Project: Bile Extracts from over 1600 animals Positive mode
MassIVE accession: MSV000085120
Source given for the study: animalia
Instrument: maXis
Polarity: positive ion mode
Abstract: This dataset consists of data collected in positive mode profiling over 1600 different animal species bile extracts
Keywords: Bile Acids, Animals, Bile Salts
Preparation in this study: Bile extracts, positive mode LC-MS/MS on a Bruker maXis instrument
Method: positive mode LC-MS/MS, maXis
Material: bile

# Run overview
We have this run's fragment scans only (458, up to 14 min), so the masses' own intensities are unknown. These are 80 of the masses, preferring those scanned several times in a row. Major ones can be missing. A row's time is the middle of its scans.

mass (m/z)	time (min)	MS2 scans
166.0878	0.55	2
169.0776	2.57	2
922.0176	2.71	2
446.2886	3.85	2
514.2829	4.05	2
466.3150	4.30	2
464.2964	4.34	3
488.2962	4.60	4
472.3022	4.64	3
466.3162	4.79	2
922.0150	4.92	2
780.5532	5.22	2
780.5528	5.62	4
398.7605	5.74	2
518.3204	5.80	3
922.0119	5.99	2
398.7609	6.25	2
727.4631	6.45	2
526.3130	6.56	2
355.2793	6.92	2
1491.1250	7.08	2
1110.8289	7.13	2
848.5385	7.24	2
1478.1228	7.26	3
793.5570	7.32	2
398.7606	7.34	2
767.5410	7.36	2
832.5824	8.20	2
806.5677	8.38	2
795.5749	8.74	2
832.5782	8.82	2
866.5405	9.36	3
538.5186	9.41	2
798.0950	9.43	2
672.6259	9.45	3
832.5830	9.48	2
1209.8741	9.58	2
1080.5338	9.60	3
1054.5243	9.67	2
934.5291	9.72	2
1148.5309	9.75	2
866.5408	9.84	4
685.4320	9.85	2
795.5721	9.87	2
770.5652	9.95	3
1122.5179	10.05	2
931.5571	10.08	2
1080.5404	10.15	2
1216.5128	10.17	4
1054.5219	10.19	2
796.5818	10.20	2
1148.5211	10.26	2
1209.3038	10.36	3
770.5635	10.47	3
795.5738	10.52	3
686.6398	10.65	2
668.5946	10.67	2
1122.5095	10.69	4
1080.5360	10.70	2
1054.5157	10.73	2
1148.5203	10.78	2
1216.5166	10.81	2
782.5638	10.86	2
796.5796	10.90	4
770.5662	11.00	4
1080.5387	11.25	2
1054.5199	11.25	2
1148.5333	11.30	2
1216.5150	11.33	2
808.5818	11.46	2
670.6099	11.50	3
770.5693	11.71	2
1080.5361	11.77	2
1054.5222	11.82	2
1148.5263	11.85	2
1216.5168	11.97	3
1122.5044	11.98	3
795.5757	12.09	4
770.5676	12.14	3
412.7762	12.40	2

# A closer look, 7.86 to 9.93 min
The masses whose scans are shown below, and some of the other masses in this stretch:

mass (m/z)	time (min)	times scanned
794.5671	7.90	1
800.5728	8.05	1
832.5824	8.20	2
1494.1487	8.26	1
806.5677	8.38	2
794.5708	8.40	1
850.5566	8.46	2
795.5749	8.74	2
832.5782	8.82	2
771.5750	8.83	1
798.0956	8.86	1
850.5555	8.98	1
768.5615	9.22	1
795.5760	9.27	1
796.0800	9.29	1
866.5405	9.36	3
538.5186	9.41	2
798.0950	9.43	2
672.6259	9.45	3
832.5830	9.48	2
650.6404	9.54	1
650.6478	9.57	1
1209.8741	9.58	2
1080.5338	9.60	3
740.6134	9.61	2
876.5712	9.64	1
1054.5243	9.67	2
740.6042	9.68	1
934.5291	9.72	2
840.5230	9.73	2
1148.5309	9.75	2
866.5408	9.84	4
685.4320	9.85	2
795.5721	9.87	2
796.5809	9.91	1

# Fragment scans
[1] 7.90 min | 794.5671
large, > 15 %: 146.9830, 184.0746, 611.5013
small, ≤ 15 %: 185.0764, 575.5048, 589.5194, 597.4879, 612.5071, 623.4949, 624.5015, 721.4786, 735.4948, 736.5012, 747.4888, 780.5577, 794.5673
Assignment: Ion C45H81NO8P+, likely [M+H]+ of C45H80NO8P; structure open. Class: Glycerophospholipids. This scan alone may not settle the call.
Assigned peaks:
794.5673 precursor
780.5577 C44H79NO8P+ loss of CH2
735.4948 C42H72O8P+ loss of C3H9N
721.4786 C41H70O8P+ loss of C4H11N
589.5194 C38H69O4+
575.5048 C37H67O4+
184.0746 C12H10NO+

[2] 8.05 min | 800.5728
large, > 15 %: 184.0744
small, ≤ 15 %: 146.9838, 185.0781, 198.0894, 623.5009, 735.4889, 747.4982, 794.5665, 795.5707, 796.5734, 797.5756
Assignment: A weak lead: PC 36:3;O, C44H82NO9P, [M+H]+. This scan alone may not settle the call.
Assigned peaks:
198.0894 C6H17NO4P+

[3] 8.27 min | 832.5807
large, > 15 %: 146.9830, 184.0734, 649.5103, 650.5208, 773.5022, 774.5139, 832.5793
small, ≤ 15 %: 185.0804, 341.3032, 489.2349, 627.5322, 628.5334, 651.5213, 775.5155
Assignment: Best ion formula, uncertain: C46H84NNaO8P+. Class: Glycerophospholipids.
Assigned peaks:
832.5793 precursor
774.5139 C43H76NaO8P+•
773.5022 C43H75NaO8P+ loss of C3H9N
650.5208 C37H74NNaO4P+
489.2349 C25H39NaO6P+
341.3032 C21H41O3+
185.0804 C9H13O4+

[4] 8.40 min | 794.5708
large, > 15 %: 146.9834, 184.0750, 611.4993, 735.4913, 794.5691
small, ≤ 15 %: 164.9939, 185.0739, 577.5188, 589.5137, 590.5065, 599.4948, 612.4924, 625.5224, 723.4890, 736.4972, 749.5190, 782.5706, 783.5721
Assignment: Ion C45H81NO8P+, likely [M+H]+ of C45H80NO8P; structure open. This scan alone may not settle the call.
Assigned peaks:
794.5691 precursor
735.4913 C42H72O8P+ loss of C3H9N
577.5188 C37H69O4+
184.0750 C12H10NO+
164.9939 C4H6O5P+

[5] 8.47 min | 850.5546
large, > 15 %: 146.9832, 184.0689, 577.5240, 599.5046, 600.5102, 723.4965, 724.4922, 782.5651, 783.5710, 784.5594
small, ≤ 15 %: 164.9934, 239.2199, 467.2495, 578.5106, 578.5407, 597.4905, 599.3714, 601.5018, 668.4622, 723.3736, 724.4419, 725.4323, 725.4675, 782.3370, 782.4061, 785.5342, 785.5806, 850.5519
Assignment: Best ion formula, uncertain: C45H82NNaO10P+. Another ion of the same compound would help confirm this.
Assigned peaks:
850.5519 precursor
783.5710 C44H82NO8P+•
725.4675 C38H71NaO9P+
601.5018 C35H69O7+
599.5046 C39H67O4+
577.5240 C40H67NO+•

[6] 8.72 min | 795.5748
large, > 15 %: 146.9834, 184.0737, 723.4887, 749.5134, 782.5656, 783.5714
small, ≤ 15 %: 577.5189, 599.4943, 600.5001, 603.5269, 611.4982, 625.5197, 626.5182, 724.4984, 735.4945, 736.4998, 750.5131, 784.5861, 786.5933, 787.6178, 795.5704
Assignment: Best ion formula, uncertain: C45H81NO8P+. What was isolated is the M+1 isotope of that ion.

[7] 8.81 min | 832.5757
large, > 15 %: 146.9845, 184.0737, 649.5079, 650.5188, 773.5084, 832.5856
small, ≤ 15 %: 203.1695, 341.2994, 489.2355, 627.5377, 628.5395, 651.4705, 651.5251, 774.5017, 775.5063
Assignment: Best ion formula, uncertain: C46H84NNaO8P+. Class: Glycerophospholipids.
Assigned peaks:
832.5856 precursor
774.5017 C42H74NNaO8P+ loss of C4H10
773.5084 C43H75NaO8P+ loss of C3H9N
489.2355 C25H39NaO6P+

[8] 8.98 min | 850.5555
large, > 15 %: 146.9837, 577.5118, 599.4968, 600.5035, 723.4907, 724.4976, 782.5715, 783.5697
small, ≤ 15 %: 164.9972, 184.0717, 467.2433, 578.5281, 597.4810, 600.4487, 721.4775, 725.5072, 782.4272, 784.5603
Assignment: Best ion formula, uncertain: C45H82NNaO10P+. Another ion of the same compound would help confirm this.

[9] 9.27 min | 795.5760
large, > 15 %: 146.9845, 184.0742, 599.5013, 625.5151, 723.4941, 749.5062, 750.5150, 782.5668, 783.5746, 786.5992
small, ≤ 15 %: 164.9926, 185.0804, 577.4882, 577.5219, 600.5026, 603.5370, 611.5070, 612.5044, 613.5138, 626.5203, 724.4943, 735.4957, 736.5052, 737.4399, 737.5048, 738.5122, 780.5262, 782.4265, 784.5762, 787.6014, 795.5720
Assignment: Best ion formula, uncertain: C45H81NO8P+.

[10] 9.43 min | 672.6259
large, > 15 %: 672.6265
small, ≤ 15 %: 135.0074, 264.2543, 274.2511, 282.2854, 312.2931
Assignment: Best ion formula, uncertain: C42H83NNaO3+. Another ion of the same compound would help confirm this.

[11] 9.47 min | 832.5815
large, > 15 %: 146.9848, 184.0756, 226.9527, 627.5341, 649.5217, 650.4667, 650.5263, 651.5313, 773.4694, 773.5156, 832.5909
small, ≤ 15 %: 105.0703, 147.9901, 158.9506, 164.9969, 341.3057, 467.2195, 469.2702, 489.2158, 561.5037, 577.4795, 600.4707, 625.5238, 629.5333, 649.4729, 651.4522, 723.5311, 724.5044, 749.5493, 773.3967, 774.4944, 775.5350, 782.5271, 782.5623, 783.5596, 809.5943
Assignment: Likely the lipid PC O-38:5;O (C46H84NO8P, [M+Na]+).
Assigned peaks:
832.5909 precursor
782.5623 C42H82NNaO8P+ loss of C4H2
649.5217 C43H69O4+
649.4729 C33H71NaO8P+
341.3057 C21H41O3+
184.0756 C12H10NO+
105.0703 C8H9+

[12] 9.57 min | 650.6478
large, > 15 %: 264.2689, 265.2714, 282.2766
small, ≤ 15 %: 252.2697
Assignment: A weak lead: Cer 42:1;O2, C42H83NO3, [M+H]+. This scan alone may not settle the call.
Assigned peaks:
264.2689 C18H34N+
252.2697 C17H34N+

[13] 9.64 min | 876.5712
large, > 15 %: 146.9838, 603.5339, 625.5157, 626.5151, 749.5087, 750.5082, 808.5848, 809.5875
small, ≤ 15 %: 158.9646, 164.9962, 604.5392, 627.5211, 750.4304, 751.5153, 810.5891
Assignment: Best ion formula, uncertain: C47H84NNaO10P+. Another ion of the same compound would help confirm this.
Assigned peaks:
750.4304 C38H66NNaO10P+

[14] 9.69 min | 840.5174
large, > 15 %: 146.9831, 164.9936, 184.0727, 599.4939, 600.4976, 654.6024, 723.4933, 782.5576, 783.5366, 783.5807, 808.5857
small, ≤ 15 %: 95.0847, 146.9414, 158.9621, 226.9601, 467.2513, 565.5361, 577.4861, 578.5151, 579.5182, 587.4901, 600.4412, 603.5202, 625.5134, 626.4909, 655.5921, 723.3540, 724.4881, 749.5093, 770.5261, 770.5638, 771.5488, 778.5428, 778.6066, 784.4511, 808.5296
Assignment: A weak lead: PC 40:10;O2, C48H76NO10P, [M+H-H2O]+.
Assigned peaks:
784.4511 C44H67NO9P+ loss of C4H8
600.4976 C38H66NO4+
578.5151 C36H68NO4+
565.5361 C40H69O+
184.0727 C5H15NO4P+
164.9936 C4H6O5P+
95.0847 C7H11+

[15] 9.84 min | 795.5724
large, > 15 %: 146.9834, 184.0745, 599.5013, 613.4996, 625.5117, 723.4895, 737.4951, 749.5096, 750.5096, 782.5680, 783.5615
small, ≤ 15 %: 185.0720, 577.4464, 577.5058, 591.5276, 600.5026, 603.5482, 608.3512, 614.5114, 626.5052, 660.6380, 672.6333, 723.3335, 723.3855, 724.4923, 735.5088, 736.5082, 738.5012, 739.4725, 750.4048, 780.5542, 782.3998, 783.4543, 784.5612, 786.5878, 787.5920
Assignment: Best ion formula, uncertain: C45H81NO8P+.

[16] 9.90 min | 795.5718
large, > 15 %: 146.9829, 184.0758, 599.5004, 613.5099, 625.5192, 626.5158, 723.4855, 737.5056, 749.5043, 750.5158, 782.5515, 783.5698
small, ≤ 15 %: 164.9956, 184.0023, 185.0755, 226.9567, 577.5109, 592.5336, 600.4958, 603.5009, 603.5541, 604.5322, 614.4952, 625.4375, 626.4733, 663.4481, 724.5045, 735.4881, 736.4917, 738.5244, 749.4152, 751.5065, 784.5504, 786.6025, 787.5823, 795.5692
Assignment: Best ion formula, uncertain: C45H81NO8P+.

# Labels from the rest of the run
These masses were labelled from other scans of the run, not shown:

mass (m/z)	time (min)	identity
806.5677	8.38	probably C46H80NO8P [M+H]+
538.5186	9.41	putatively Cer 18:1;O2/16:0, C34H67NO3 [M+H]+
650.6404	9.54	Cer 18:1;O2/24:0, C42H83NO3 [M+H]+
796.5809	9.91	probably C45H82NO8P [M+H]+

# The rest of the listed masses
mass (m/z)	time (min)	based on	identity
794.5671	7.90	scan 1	probably C45H80NO8P [M+H]+
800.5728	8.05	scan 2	tentatively PC 36:3;O, C44H82NO9P [M+H]+
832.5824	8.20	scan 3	tentatively C46H84NNaO8P+
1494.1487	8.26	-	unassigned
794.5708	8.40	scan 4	probably C45H80NO8P [M+H]+
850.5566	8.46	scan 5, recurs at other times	tentatively C45H82NNaO10P+ (perhaps background, or a peak's tail)
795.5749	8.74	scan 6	perhaps an isotope peak of C45H81NO8P+
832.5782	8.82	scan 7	tentatively C46H84NNaO8P+
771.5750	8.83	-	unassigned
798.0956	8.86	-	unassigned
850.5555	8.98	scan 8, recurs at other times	tentatively C45H82NNaO10P+ (perhaps background, or a peak's tail)
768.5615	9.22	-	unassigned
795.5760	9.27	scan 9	perhaps an isotope peak of C45H81NO8P+
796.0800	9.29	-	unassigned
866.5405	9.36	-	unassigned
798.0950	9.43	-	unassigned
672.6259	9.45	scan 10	tentatively C42H83NNaO3+
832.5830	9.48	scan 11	likely PC O-38:5;O, C46H84NO8P [M+Na]+
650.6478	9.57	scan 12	tentatively Cer 42:1;O2, C42H83NO3 [M+H]+
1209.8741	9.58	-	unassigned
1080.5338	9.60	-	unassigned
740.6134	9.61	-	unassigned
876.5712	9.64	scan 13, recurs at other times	tentatively C47H84NNaO10P+ (perhaps background, or a peak's tail)
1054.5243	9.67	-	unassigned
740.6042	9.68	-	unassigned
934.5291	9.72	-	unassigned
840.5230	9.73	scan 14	tentatively PC 40:10;O2, C48H76NO10P [M+H-H2O]+
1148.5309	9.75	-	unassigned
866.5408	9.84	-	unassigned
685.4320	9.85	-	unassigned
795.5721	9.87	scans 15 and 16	perhaps an isotope peak of C45H81NO8P+